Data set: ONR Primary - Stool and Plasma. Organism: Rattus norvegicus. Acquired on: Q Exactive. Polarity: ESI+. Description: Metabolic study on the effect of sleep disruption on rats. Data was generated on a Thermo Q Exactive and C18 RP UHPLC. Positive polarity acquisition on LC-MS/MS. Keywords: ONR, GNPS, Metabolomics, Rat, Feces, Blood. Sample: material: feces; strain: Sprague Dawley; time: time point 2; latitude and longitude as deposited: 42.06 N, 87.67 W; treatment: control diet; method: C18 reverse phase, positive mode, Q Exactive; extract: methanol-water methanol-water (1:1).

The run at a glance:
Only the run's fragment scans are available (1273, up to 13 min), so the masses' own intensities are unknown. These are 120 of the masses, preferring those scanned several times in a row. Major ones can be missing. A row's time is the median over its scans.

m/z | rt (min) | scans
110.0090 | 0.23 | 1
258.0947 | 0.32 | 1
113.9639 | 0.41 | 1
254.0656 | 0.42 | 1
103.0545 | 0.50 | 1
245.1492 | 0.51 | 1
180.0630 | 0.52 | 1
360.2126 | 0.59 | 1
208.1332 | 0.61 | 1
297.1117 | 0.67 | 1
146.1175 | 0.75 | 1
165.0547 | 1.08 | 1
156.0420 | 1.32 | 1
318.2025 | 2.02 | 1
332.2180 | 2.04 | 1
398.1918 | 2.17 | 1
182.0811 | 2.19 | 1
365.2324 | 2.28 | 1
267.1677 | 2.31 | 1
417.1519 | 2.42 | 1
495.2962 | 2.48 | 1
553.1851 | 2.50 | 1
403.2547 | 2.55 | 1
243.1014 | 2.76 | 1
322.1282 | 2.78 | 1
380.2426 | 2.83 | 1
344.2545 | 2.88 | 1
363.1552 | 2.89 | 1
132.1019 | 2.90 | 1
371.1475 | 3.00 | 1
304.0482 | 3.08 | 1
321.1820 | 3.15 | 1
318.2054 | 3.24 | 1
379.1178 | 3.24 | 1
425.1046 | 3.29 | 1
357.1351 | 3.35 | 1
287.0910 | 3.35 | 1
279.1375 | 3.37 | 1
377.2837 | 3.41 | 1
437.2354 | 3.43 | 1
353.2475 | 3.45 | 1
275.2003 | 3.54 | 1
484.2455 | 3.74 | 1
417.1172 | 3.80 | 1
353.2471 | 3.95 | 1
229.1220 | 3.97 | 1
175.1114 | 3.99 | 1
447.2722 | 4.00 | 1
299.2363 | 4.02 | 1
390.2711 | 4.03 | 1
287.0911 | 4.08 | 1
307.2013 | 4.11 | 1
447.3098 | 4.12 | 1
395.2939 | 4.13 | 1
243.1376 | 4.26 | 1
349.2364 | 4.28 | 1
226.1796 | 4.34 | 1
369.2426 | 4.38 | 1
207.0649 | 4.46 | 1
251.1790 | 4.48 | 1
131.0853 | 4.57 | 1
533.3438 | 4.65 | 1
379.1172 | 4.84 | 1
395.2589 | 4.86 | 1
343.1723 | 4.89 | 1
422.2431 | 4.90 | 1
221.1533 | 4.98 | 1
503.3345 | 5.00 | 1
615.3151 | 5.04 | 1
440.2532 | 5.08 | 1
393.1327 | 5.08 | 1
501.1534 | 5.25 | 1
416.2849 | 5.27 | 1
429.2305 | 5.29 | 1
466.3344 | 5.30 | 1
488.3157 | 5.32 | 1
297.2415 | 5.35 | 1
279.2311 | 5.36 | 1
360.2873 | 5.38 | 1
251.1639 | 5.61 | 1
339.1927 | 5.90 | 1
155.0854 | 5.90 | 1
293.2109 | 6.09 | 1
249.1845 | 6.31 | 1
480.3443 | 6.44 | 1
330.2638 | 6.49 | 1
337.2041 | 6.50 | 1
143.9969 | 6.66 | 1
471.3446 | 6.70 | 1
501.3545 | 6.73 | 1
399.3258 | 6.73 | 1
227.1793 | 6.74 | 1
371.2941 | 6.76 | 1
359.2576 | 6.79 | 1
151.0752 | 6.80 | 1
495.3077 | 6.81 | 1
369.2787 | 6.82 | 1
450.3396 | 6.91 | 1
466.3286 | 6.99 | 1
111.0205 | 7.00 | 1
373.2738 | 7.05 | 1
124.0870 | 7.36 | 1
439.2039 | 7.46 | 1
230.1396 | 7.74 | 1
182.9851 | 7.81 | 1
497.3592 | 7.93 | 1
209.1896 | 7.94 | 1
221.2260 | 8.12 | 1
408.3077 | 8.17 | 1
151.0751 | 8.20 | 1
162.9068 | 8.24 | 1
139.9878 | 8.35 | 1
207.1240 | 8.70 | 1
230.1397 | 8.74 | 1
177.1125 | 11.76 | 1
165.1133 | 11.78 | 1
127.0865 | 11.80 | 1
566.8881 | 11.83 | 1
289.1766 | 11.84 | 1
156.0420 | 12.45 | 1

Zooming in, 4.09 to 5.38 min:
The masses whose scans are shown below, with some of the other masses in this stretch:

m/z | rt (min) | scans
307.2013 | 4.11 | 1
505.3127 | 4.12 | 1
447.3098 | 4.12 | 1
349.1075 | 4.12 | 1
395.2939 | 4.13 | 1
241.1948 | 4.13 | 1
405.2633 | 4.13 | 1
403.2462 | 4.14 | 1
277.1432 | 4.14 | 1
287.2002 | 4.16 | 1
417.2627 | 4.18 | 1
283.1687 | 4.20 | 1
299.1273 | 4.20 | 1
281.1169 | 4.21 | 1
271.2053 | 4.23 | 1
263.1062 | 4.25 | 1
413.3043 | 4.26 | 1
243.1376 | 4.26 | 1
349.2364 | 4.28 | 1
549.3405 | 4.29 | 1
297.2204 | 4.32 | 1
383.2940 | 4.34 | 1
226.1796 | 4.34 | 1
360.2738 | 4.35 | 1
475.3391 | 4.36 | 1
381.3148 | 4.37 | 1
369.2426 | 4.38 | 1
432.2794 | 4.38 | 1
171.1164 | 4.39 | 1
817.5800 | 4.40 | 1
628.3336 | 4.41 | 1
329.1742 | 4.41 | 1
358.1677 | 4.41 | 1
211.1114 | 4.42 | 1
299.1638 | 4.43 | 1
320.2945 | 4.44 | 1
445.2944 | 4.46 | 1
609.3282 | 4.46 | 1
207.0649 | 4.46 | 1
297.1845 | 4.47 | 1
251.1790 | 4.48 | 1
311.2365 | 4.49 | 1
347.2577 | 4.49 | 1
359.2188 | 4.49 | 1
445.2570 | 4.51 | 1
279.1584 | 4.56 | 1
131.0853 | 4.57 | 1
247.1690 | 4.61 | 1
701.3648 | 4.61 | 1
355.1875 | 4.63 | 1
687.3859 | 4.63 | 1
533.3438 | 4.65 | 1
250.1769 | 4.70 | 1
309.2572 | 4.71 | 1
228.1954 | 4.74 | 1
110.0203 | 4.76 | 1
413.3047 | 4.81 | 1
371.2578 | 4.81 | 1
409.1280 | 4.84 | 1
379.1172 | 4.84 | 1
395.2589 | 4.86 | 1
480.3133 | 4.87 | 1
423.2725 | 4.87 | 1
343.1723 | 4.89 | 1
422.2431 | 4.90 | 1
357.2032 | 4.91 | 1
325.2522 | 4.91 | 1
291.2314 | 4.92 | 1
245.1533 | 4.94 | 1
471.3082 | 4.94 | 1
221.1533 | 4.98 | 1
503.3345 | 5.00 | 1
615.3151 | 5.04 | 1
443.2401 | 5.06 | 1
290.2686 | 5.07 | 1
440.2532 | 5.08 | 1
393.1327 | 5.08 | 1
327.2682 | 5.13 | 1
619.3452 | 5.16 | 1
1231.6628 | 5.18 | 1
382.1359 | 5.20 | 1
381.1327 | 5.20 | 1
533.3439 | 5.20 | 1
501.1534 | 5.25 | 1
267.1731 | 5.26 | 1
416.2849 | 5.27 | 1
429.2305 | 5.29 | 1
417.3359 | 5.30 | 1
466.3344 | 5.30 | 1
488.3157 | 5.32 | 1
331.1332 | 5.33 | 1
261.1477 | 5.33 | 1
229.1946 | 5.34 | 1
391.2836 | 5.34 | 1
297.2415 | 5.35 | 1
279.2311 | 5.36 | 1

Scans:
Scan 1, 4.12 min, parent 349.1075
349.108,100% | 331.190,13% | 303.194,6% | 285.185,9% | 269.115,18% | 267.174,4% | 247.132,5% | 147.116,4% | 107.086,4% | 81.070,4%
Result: Ion C16H22NaO5S+, likely [M+Na]+ of C16H22O5S; structure open. (p = 0.91).
Assigned peaks:
  m/z 349.108 C16H22NaO5S+ (precursor)
  m/z 269.115 C15H18NaO3+ (CH4O2S lost)
  m/z 247.132 C15H19O3+
  m/z 147.116 C11H15+
  m/z 107.086 C8H11+
  m/z 81.070 C6H9+

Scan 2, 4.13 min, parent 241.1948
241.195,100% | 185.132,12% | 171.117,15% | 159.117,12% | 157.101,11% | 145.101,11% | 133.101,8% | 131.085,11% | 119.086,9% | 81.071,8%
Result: Composition C18H25+; not identified further. (p = 0.99).
Assigned peaks:
  m/z 241.195 C18H25+ (precursor)
  m/z 185.132 C14H17+ (C4H8 lost)
  m/z 171.117 C13H15+ (C5H10 lost)
  m/z 159.117 C12H15+ (C6H10 lost)
  m/z 157.101 C12H13+ (C6H12 lost)
  m/z 145.101 C11H13+ (C7H12 lost)
  m/z 133.101 C10H13+
  m/z 131.085 C10H11+
  m/z 119.086 C9H11+
  m/z 81.071 C6H9+

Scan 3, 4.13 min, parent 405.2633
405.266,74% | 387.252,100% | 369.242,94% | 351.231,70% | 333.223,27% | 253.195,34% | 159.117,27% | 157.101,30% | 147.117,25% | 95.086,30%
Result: Ion C24H37O5+, likely [M+H]+ of C24H36O5; structure open. (p = 0.82). Likely class: Steroids and steroid derivatives.
Assigned peaks:
  m/z 405.266 C24H37O5+ (precursor)
  m/z 387.252 C24H35O4+ (H2O lost)
  m/z 369.242 C24H33O3+ (2 H2O lost)
  m/z 351.231 C24H31O2+ (3 H2O lost)
  m/z 253.195 C19H25+
  m/z 159.117 C12H15+
  m/z 157.101 C12H13+
  m/z 147.117 C11H15+
  m/z 95.086 C7H11+
Chance of each structure for C24H36O5 [M+H]+:
  12alpha-hydroxy-3,7-diketocholanic acid, CC(CCC(=O)O)C1CCC2C3C(=O)CC4CC(=O)CCC4(C)C3CC(O)C12C (15%)
  3alpha,12alpha-Dihydroxy-6-oxo-5beta-chol-7-en-24-oic Acid, CC(CCC(=O)O)C1CCC2C3=CC(=O)C4CC(O)CCC4(C)C3CC(O)C21C (9%)
  6,7-diketolithocholic acid, CC(CCC(=O)O)C1CCC2C3C(=O)C(=O)C4CC(O)CCC4(C)C3CCC12C (4%)
  3alpha-Hydroxy-1,7-dioxo-5beta-cholan-24-oic Acid, CC(CCC(=O)O)C1CCC2C3C(=O)CC4CC(O)CC(=O)C4(C)C3CCC12C (4%)
  2beta,3beta-Dihydroxy-6-oxo-5alpha-chol-7-en-24-oic acid, CC(CCC(=O)O)C1CCC2C3=CC(=O)C4CC(O)C(O)CC4(C)C3CCC21C (3%)
  not listed (65%)

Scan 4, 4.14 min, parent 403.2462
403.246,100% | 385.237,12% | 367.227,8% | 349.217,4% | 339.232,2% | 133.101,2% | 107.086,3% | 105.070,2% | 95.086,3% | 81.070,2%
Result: Composition C24H35O5+; not identified further. (p = 0.99).
Assigned peaks:
  m/z 403.246 C24H35O5+ (precursor)
  m/z 385.237 C24H33O4+ (H2O lost)
  m/z 367.227 C24H31O3+ (2 H2O lost)
  m/z 349.217 C24H29O2+ (3 H2O lost)
  m/z 339.232 C23H31O2+ (CH2O2 + H2O lost)
  m/z 133.101 C10H13+
  m/z 107.086 C8H11+
  m/z 105.070 C8H9+
  m/z 95.086 C7H11+
  m/z 81.070 C6H9+

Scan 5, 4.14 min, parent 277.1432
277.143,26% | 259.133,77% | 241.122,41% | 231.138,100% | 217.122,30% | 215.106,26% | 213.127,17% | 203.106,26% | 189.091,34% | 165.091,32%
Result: Ion C16H21O4+, likely [M+H]+ of C16H20O4; structure open. (p = 0.85).
Assigned peaks:
  m/z 277.143 C16H21O4+ (precursor)
  m/z 259.133 C16H19O3+ (H2O lost)
  m/z 241.122 C16H17O2+ (2 H2O lost)
  m/z 231.138 C15H19O2+ (CH2O2 lost)
  m/z 217.122 C14H17O2+ (C2H4O2 lost)
  m/z 215.106 C14H15O2+ (C2H6O2 lost)
  m/z 213.127 C15H17O+ (CH2O2 + H2O lost)
  m/z 203.106 C13H15O2+ (C3H6O2 lost)
  m/z 189.091 C12H13O2+ (C4H8O2 lost)
  m/z 165.091 C10H13O2+
Chance of each structure:
  CC1=C(C)C(=O)C(CCC2(C)CCC(=O)O2)=C(C)C1=O as [M+H]+ (21%)
  CC(=CCC1=C(C)C(=O)C(C)=C(C)C1=O)CCC(=O)O as [M+H]+ (16%)
  Tocopheronic acid, CC1=C(C)C(=O)C(CCC(C)(O)CCC(=O)O)=C(C)C1=O as [M+H-H2O]+ (7%)
  not listed (56%)

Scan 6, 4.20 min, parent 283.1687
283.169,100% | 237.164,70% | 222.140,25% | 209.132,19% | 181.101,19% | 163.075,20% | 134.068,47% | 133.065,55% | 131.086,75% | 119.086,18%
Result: Composition C19H23O2+; not identified further. (p = 0.99).
Assigned peaks:
  m/z 283.169 C19H23O2+ (precursor)
  m/z 237.164 C18H21+ (CH2O2 lost)
  m/z 222.140 C17H18+•
  m/z 209.132 C16H17+ (C3H6O2 lost)
  m/z 181.101 C14H13+
  m/z 163.075 C10H11O2+
  m/z 133.065 C9H9O+
  m/z 131.086 C10H11+
  m/z 119.086 C9H11+

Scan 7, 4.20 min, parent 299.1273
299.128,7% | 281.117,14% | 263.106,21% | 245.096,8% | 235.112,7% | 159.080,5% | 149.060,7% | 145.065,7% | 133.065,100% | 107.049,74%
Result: Putatively Enterolactone (C18H18O4, [M+H]+): O=C1OCC(Cc2cccc(O)c2)C1Cc1cccc(O)c1. (Furanoid lignans).
Assigned peaks:
  m/z 299.128 C18H19O4+ (precursor)
  m/z 281.117 C18H17O3+ (H2O lost)
  m/z 263.106 C18H15O2+ (2 H2O lost)
  m/z 245.096 C18H13O+ (3 H2O lost)
  m/z 235.112 C17H15O+ (CH2O2 + H2O lost)
  m/z 159.080 C11H11O+
  m/z 149.060 C9H9O2+
  m/z 145.065 C10H9O+
  m/z 133.065 C9H9O+
  m/z 107.049 C7H7O+ (piece *Cc1cccc(O)c1)

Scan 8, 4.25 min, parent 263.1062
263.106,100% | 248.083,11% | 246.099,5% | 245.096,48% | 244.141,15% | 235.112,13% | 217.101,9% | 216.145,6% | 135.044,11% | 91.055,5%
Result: Comes out with scan 7, and together they fit one molecule, C18H18O4, as [M+H]+ there and [M+H-2H2O]+ here. So this ion is probably C18H15O2+.
Assigned peaks:
  m/z 263.106 C18H15O2+ (precursor)
  m/z 248.083 C17H12O2+•
  m/z 245.096 C18H13O+ (H2O lost)
  m/z 235.112 C17H15O+ (CO lost)
  m/z 217.101 C17H13+ (CH2O2 lost)
  m/z 135.044 C8H7O2+
  m/z 91.055 C7H7+
Chance of each structure for C18H14O2 [M+H]+:
  5,6-dihydrobenzo[a]anthracene-3,9-diol, Oc1ccc2c(c1)CCc1cc3cc(O)ccc3cc1-2 (11%)
  not listed (89%)

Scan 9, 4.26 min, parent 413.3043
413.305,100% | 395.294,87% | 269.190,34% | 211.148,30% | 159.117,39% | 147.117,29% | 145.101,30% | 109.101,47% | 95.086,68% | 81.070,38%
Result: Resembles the [M+H-H2O]+ spectrum of 9-acetyl-17-hydroxy-10,14-dimethyl-20-oxahexacyclo[11.9.0.0<2,10>.0<4,9>.0<14, 19>.0<19,21>]docosane (CC(=O)C12CCCCC1CC1C3CC4OC45CC(O)CCC5(C)C3CCC12C, m/z 369.2788); the precursor differs by +C2H4O. That gives C27H41O3+. The scaffold is a hypothesis.
Assigned peaks:
  m/z 413.305 C27H41O3+ (precursor)
  m/z 395.294 C27H39O2+ (H2O lost)
  m/z 269.190 C19H25O+
  m/z 211.148 C16H19+
  m/z 159.117 C12H15+
  m/z 147.117 C11H15+
  m/z 145.101 C11H13+
  m/z 109.101 C8H13+
  m/z 95.086 C7H11+
  m/z 81.070 C6H9+

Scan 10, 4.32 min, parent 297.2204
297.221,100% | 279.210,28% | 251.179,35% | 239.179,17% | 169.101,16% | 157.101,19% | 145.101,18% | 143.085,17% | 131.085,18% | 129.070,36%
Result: Composition C21H29O+; not identified further. (p = 1.00).
Assigned peaks:
  m/z 297.221 C21H29O+ (precursor)
  m/z 251.179 C19H23+ (C2H6O lost)
  m/z 239.179 C18H23+ (C3H6O lost)
  m/z 169.101 C13H13+
  m/z 157.101 C12H13+
  m/z 145.101 C11H13+
  m/z 143.085 C11H11+
  m/z 131.085 C10H11+
  m/z 129.070 C10H9+
Chance of each structure for C21H30O2 [M+H-H2O]+:
  16-Dehydropregnenolone, CC(=O)C1=CCC2C3CC=C4CC(O)CCC4(C)C3CCC12C (16%)
  3alpha-Ethynyl-3-hydroxy-5alpha-androstan-17-one, C#CC1(O)CCC2(C)C(CCC3C4CCC(=O)C4(C)CCC32)C1 (6%)
  17-alpha-Pregn-5-en-20-yne-3-beta,17-beta-diol, C#CC1(O)CCC2C3CC=C4CC(O)CCC4(C)C3CCC21C (5%)
  C#CCC12CCC3C(CCC4CC(O)CCC43C)C1CCC2=O (5%)
  CC12CCC3C(CC=C4CC(O)CCC43C)C1CCC2=CC=O (4%)
  not listed (64%)

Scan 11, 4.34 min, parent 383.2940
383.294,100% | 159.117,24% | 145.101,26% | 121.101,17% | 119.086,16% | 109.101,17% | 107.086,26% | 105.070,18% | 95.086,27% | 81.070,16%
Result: Composition C26H39O2+; not identified further. (p = 1.00). Likely class: Steroids and steroid derivatives.
Assigned peaks:
  m/z 383.294 C26H39O2+ (precursor)
  m/z 159.117 C12H15+
  m/z 145.101 C11H13+
  m/z 121.101 C9H13+
  m/z 119.086 C9H11+
  m/z 109.101 C8H13+
  m/z 107.086 C8H11+
  m/z 105.070 C8H9+
  m/z 95.086 C7H11+
  m/z 81.070 C6H9+

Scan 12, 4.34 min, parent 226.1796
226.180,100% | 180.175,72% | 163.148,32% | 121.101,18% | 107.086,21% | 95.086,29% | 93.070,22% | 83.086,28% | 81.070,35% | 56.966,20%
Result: Composition C13H24NO2+; not identified further. (p = 1.00).
Assigned peaks:
  m/z 226.180 C13H24NO2+ (precursor)
  m/z 180.175 C12H22N+ (CH2O2 lost)
  m/z 163.148 C12H19+ (CH5NO2 lost)
  m/z 121.101 C9H13+
  m/z 107.086 C8H11+
  m/z 95.086 C7H11+
  m/z 93.070 C7H9+
  m/z 83.086 C6H11+
  m/z 81.070 C6H9+

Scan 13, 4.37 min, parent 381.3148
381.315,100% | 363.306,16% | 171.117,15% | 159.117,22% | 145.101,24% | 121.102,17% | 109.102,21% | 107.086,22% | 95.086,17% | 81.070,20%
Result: Composition C27H41O+; not identified further. (p = 1.00). Likely class: Steroids and steroid derivatives.
Assigned peaks:
  m/z 381.315 C27H41O+ (precursor)
  m/z 363.306 C27H39+ (H2O lost)
  m/z 171.117 C13H15+
  m/z 159.117 C12H15+
  m/z 145.101 C11H13+
  m/z 121.102 C9H13+
  m/z 109.102 C8H13+
  m/z 107.086 C8H11+
  m/z 95.086 C7H11+
  m/z 81.070 C6H9+

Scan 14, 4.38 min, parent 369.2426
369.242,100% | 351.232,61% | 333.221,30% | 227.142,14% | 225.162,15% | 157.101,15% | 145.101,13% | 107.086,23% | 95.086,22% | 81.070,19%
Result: Composition C24H33O3+; not identified further. (p = 0.99).
Assigned peaks:
  m/z 369.242 C24H33O3+ (precursor)
  m/z 351.232 C24H31O2+ (H2O lost)
  m/z 333.221 C24H29O+ (2 H2O lost)
  m/z 157.101 C12H13+
  m/z 145.101 C11H13+
  m/z 107.086 C8H11+
  m/z 95.086 C7H11+
  m/z 81.070 C6H9+

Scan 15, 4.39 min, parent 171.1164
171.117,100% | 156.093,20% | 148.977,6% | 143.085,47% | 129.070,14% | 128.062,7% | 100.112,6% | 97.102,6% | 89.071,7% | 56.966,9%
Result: Composition C13H15+; not identified further. (p = 0.98).
Assigned peaks:
  m/z 171.117 C13H15+ (precursor)
  m/z 156.093 C12H12+•
  m/z 143.085 C11H11+ (C2H4 lost)
  m/z 129.070 C10H9+ (C3H6 lost)
  m/z 128.062 C10H8+•

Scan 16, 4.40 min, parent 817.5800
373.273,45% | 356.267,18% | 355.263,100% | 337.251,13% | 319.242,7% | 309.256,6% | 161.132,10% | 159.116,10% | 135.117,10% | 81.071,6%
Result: Composition C48H81O10+; not identified further. (p = 1.00). Likely class: Steroids and steroid derivatives.
Assigned peaks:
  m/z 373.273 C24H37O3+
  m/z 355.263 C24H35O2+
  m/z 319.242 C24H31+
  m/z 161.132 C12H17+
  m/z 159.116 C12H15+
  m/z 135.117 C10H15+
  m/z 81.071 C6H9+

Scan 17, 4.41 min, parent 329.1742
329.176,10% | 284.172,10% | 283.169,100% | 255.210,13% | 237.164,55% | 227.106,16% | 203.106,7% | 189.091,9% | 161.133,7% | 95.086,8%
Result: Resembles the [M+H]+ spectrum of Gibberellin A12 (C=C1CC23CC1CCC2C1(C)CCCC(C)(C(=O)O)C1C3C(=O)O, m/z 333.2060); the precursor differs by -H4. That gives C20H24O4 ([M+H]+). Treat the relationship as a lead only.
Assigned peaks:
  m/z 329.176 C20H25O4+ (precursor)
  m/z 283.169 C19H23O2+ (CH2O2 lost)
  m/z 237.164 C18H21+ (C2H4O4 lost)
  m/z 227.106 C15H15O2+
  m/z 189.091 C12H13O2+
  m/z 161.133 C12H17+
  m/z 95.086 C7H11+

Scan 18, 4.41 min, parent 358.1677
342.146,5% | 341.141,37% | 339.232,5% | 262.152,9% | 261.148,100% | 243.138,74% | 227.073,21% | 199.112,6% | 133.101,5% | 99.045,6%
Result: Composition C17H28NO5S+; not identified further. (p = 0.97).
Assigned peaks:
  m/z 341.141 C17H25O5S+ (NH3 lost)
  m/z 261.148 C16H21O3+
  m/z 243.138 C16H19O2+
  m/z 227.073 C11H15O3S+
  m/z 199.112 C14H15O+
  m/z 133.101 C10H13+
  m/z 99.045 C5H7O2+

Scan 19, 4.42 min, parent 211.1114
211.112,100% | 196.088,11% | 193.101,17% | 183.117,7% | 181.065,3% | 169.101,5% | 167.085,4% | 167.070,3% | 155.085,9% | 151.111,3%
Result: Composition C15H15O+; not identified further. (p = 1.00).
Assigned peaks:
  m/z 211.112 C15H15O+ (precursor)
  m/z 196.088 C14H12O+•
  m/z 193.101 C15H13+ (H2O lost)
  m/z 183.117 C14H15+ (CO lost)
  m/z 181.065 C13H9O+ (C2H6 lost)
  m/z 169.101 C13H13+ (C2H2O lost)
  m/z 167.085 C13H11+ (C2H4O lost)
  m/z 155.085 C12H11+ (C3H4O lost)

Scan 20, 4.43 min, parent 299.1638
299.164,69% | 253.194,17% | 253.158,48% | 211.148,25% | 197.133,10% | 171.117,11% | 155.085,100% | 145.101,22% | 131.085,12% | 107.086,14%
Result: Composition C19H23O3+; not identified further. (p = 1.00).
Assigned peaks:
  m/z 299.164 C19H23O3+ (precursor)
  m/z 253.158 C18H21O+ (CH2O2 lost)
  m/z 211.148 C16H19+ (C3H4O3 lost)
  m/z 197.133 C15H17+
  m/z 171.117 C13H15+
  m/z 155.085 C12H11+
  m/z 145.101 C11H13+
  m/z 131.085 C10H11+
  m/z 107.086 C8H11+

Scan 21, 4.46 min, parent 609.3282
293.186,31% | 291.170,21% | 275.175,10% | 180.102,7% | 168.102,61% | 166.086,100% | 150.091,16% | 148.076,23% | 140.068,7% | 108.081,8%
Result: Composition C33H45N4O7+; not identified further. (p = 0.96). Likely class: Tetrapyrroles and derivatives.
Assigned peaks:
  m/z 293.186 C16H25N2O3+
  m/z 291.170 C16H23N2O3+
  m/z 180.102 C10H14NO2+
  m/z 168.102 C9H14NO2+
  m/z 166.086 C9H12NO2+
  m/z 150.091 C9H12NO+
  m/z 148.076 C9H10NO+
  m/z 108.081 C7H10N+

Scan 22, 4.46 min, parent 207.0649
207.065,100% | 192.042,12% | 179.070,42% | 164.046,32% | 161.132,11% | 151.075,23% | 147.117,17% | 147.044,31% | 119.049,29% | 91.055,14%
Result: Composition C11H11O4+; not identified further. (p = 1.00).
Assigned peaks:
  m/z 207.065 C11H11O4+ (precursor)
  m/z 192.042 C10H8O4+•
  m/z 179.070 C10H11O3+ (CO lost)
  m/z 164.046 C9H8O3+•
  m/z 151.075 C9H11O2+ (C2O2 lost)
  m/z 147.044 C9H7O2+ (C2H4O2 lost)
  m/z 119.049 C8H7O+ (C3H4O3 lost)
  m/z 91.055 C7H7+

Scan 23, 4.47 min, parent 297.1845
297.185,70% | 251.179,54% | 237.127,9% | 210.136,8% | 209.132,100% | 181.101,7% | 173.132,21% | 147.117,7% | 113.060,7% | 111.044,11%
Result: Composition C20H25O2+; not identified further. (p = 1.00).
Assigned peaks:
  m/z 297.185 C20H25O2+ (precursor)
  m/z 251.179 C19H23+ (CH2O2 lost)
  m/z 237.127 C17H17O+ (C3H8O lost)
  m/z 209.132 C16H17+ (C4H8O2 lost)
  m/z 181.101 C14H13+
  m/z 173.132 C13H17+
  m/z 147.117 C11H15+
  m/z 113.060 C6H9O2+
  m/z 111.044 C6H7O2+

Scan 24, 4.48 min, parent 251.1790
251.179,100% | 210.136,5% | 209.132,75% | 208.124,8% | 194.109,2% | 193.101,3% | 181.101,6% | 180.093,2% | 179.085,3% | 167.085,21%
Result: Composition C19H23+; not identified further. (p = 1.00).
Assigned peaks:
  m/z 251.179 C19H23+ (precursor)
  m/z 209.132 C16H17+ (C3H6 lost)
  m/z 208.124 C16H16+•
  m/z 193.101 C15H13+ (C4H10 lost)
  m/z 181.101 C14H13+ (C5H10 lost)
  m/z 167.085 C13H11+ (C6H12 lost)

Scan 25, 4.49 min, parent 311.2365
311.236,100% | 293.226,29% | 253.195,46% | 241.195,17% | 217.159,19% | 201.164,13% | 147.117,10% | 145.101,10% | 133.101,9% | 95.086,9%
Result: Composition C22H31O+; not identified further. (p = 0.99).
Assigned peaks:
  m/z 311.236 C22H31O+ (precursor)
  m/z 293.226 C22H29+ (H2O lost)
  m/z 253.195 C19H25+ (C3H6O lost)
  m/z 241.195 C18H25+ (C4H6O lost)
  m/z 217.159 C15H21O+ (C7H10 lost)
  m/z 201.164 C15H21+
  m/z 147.117 C11H15+
  m/z 145.101 C11H13+
  m/z 133.101 C10H13+
  m/z 95.086 C7H11+

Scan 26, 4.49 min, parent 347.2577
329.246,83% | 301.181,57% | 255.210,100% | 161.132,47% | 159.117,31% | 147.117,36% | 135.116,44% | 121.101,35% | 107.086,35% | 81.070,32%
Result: Composition C22H35O3+; not identified further. (p = 1.00). Likely class: Steroids and steroid derivatives.
Assigned peaks:
  m/z 255.210 C19H27+ (C3H8O3 lost)
  m/z 161.132 C12H17+
  m/z 159.117 C12H15+
  m/z 147.117 C11H15+
  m/z 135.116 C10H15+
  m/z 121.101 C9H13+
  m/z 107.086 C8H11+
  m/z 81.070 C6H9+

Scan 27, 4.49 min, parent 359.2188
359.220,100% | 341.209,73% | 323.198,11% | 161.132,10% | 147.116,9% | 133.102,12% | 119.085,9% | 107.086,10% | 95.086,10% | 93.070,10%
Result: Ion C20H32NaO4+, likely [M+Na]+ of C20H32O4; structure open. (p = 1.00).
Assigned peaks:
  m/z 359.220 C20H32NaO4+ (precursor)
  m/z 341.209 C20H30NaO3+ (H2O lost)
  m/z 161.132 C12H17+
  m/z 147.116 C11H15+
  m/z 133.102 C10H13+
  m/z 119.085 C9H11+
  m/z 107.086 C8H11+
  m/z 95.086 C7H11+
  m/z 93.070 C7H9+

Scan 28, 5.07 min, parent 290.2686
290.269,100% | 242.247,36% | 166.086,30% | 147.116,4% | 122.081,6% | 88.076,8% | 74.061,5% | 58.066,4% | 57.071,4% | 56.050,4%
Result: Tentative composition C16H36NO3+. (p = 0.70).
Assigned peaks:
  m/z 290.269 C16H36NO3+ (precursor)
  m/z 242.247 C15H32NO+ (CH4O2 lost)
  m/z 147.116 C11H15+
  m/z 122.081 C4H12NO3+
  m/z 88.076 C4H10NO+
  m/z 74.061 C3H8NO+
  m/z 58.066 C3H8N+
  m/z 57.071 C4H9+
  m/z 56.050 C3H6N+
Chance of each structure for C16H36NO3 [M]+:
  dodecyl-hydroxy-bis(2-hydroxyethyl)azanium, CCCCCCCCCCCC[N+](O)(CCO)CCO (32%)
  CCCCCCCCCCCC[N+](CO)(CO)CCO (in silico) (6%)
  not listed (62%)

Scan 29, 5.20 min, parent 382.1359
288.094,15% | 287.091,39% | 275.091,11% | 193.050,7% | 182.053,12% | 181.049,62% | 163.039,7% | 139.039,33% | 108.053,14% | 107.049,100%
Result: Ion C22H21O6+, likely [M+H]+ of C22H20O6; structure open. The selected precursor is its M+1 isotope peak. (p = 0.89)

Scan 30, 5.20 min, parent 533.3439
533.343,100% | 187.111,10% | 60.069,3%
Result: Tentative composition C29H50NaO7+. This scan alone may not settle the call. (p = 0.80).
Assigned peaks:
  m/z 533.343 C29H50NaO7+ (precursor)
  m/z 187.111 C13H15O+

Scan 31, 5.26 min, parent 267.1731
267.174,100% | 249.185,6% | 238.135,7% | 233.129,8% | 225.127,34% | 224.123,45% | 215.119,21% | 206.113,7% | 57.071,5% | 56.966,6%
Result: Losses from the precursor: C3H6 to 225.127. No confident formula. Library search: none.

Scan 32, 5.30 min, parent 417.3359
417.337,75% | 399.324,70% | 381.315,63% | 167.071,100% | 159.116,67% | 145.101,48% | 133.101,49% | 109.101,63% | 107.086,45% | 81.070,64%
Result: Ion C27H45O3+, likely [M+H]+ of C27H44O3; structure open. (p = 0.75). Likely class: Steroids and steroid derivatives.
Assigned peaks:
  m/z 417.337 C27H45O3+ (precursor)
  m/z 381.315 C27H41O+ (2 H2O lost)
  m/z 167.071 C9H11O3+
  m/z 159.116 C12H15+
  m/z 145.101 C11H13+
  m/z 133.101 C10H13+
  m/z 109.101 C8H13+
  m/z 107.086 C8H11+
  m/z 81.070 C6H9+
Chance of each structure for C27H44O3 [M+H]+:
  Secalciferol, C=C1CCC(O)CC1=CC=C1CCCC2(C)C1CCC2C(C)CCC(O)C(C)(C)O (10%)
  CC(C=O)CCC(O)C(C)C1CCC2C3CC=C4CC(O)CCC4(C)C3CCC12C (8%)
  not listed (82%)

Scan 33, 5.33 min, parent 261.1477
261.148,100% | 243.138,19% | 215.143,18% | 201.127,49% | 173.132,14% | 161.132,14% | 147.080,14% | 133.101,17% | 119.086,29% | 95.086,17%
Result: Composition C16H21O3+; not identified further. (p = 1.00).
Assigned peaks:
  m/z 261.148 C16H21O3+ (precursor)
  m/z 243.138 C16H19O2+ (H2O lost)
  m/z 215.143 C15H19O+ (CH2O2 lost)
  m/z 201.127 C14H17O+ (C2H4O2 lost)
  m/z 173.132 C13H17+ (C3H4O3 lost)
  m/z 161.132 C12H17+
  m/z 147.080 C10H11O+
  m/z 133.101 C10H13+
  m/z 119.086 C9H11+
  m/z 95.086 C7H11+

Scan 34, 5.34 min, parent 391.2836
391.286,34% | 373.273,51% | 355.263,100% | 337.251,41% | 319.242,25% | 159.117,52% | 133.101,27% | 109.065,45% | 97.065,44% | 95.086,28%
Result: Ion C24H39O4+, likely [M+H]+ of C24H38O4; structure open. (p = 0.79). Likely class: Steroids and steroid derivatives.
Assigned peaks:
  m/z 391.286 C24H39O4+ (precursor)
  m/z 373.273 C24H37O3+ (H2O lost)
  m/z 355.263 C24H35O2+ (2 H2O lost)
  m/z 319.242 C24H31+
  m/z 159.117 C12H15+
  m/z 133.101 C10H13+
  m/z 109.065 C7H9O+
  m/z 97.065 C6H9O+
  m/z 95.086 C7H11+
Chance of each structure for C24H38O4 [M+H]+:
  CC(CCC(=O)O)C1CCC2C3CC(=O)C4CC(O)CCC4(C)C3CCC12C (9%)
  3beta,7beta-Dihydroxychol-5-en-24-oic Acid, CC(CCC(=O)O)C1CCC2C3C(O)C=C4CC(O)CCC4(C)C3CCC12C (5%)
  not listed (86%)

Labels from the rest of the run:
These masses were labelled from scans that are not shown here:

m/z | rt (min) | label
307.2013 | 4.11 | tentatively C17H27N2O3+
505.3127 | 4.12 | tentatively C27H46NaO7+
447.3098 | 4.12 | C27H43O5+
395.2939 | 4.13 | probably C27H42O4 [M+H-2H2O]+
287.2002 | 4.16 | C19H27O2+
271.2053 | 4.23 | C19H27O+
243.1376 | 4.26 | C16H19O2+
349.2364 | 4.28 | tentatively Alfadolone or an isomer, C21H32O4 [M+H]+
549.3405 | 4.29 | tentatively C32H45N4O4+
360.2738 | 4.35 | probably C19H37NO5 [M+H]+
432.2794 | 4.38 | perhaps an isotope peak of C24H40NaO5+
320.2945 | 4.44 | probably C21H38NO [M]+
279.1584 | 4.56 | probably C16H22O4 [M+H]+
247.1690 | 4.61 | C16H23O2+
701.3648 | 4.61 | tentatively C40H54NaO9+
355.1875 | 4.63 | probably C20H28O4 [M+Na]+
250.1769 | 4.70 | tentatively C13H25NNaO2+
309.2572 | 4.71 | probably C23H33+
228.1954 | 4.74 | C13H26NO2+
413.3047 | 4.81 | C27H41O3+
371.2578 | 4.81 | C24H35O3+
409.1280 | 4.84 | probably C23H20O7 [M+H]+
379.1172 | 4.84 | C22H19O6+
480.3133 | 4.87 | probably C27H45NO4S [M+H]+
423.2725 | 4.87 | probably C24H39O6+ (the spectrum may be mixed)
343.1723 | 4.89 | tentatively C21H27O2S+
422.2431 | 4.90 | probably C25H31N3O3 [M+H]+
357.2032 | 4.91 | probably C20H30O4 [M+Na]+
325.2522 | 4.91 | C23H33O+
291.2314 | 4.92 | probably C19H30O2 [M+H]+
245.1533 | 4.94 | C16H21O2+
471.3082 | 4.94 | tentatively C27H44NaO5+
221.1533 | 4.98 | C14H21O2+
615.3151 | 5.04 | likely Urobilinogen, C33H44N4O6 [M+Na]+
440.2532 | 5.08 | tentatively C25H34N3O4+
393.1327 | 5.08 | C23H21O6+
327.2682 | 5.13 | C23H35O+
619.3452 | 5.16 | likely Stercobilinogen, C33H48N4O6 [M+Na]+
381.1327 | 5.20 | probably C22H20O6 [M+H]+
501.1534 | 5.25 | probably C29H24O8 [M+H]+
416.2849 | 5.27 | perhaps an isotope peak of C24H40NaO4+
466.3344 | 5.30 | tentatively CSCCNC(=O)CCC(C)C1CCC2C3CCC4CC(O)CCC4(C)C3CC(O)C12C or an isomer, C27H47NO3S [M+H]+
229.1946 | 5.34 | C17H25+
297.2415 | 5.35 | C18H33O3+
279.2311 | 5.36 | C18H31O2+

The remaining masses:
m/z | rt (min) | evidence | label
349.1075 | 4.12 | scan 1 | probably C16H22O5S [M+Na]+
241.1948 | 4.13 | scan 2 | C18H25+
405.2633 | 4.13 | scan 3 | probably C24H36O5 [M+H]+
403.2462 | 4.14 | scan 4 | C24H35O5+
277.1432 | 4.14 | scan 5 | probably C16H20O4 [M+H]+
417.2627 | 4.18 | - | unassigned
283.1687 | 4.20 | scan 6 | C19H23O2+
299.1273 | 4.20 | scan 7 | putatively Enterolactone, C18H18O4 [M+H]+
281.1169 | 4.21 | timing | probably [M+H-H2O]+ of the molecule that gives 299.1273 (putatively Enterolactone)
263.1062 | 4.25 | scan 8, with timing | probably [M+H-2H2O]+ of the molecule that gives 299.1273 (putatively Enterolactone)
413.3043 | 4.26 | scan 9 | C27H41O3+
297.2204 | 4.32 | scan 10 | C21H29O+
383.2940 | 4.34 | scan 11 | C26H39O2+
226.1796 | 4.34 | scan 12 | C13H24NO2+
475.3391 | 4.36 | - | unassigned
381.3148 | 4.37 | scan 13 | C27H41O+
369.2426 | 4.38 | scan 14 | C24H33O3+
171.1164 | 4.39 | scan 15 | C13H15+
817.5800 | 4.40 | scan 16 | C48H81O10+
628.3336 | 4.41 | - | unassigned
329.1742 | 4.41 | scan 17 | probably C20H24O4 [M+H]+
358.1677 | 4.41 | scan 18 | C17H28NO5S+
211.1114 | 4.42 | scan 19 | C15H15O+
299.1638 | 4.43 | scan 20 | C19H23O3+
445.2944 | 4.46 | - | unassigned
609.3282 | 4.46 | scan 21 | C33H45N4O7+
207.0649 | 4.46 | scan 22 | C11H11O4+
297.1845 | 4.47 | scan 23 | C20H25O2+
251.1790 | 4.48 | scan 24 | C19H23+
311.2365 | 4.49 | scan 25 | C22H31O+
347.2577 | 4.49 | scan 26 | C22H35O3+
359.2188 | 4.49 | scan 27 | probably C20H32O4 [M+Na]+
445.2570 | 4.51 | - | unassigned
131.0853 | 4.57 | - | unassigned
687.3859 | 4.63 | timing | probably [2M+Na]+ of the molecule that gives 355.1875 (C20H28O4)
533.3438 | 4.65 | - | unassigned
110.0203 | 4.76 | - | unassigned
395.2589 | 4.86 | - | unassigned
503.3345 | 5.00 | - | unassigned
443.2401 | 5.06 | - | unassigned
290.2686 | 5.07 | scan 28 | tentatively C16H36NO3+
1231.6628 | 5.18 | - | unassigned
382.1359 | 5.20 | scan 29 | perhaps an isotope peak of C22H21O6+
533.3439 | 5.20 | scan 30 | tentatively C29H50NaO7+
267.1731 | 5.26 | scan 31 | unassigned
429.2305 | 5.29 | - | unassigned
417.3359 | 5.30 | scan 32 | probably C27H44O3 [M+H]+
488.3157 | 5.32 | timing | probably [M+Na]+ of the molecule that gives 466.3344 (C27H47NO3S)
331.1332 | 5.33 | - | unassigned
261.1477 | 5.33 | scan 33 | C16H21O3+
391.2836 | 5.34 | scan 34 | probably C24H38O4 [M+H]+

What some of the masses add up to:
- At 4.20 min, 3 masses probably come from one molecule, putatively Enterolactone (C18H18O4): 299.1273 [M+H]+, 281.1169 [M+H-H2O]+ and 263.1062 [M+H-2H2O]+.
- At 4.63 min, 2 masses probably come from one molecule, C20H28O4: 355.1875 [M+Na]+ and 687.3859 [2M+Na]+.
- At 5.30 min, 2 masses probably come from one molecule, tentatively CSCCNC(=O)CCC(C)C1CCC2C3CCC4CC(O)CCC4(C)C3CC(O)C12C or an isomer (C27H47NO3S): 466.3344 [M+H]+ and 488.3157 [M+Na]+.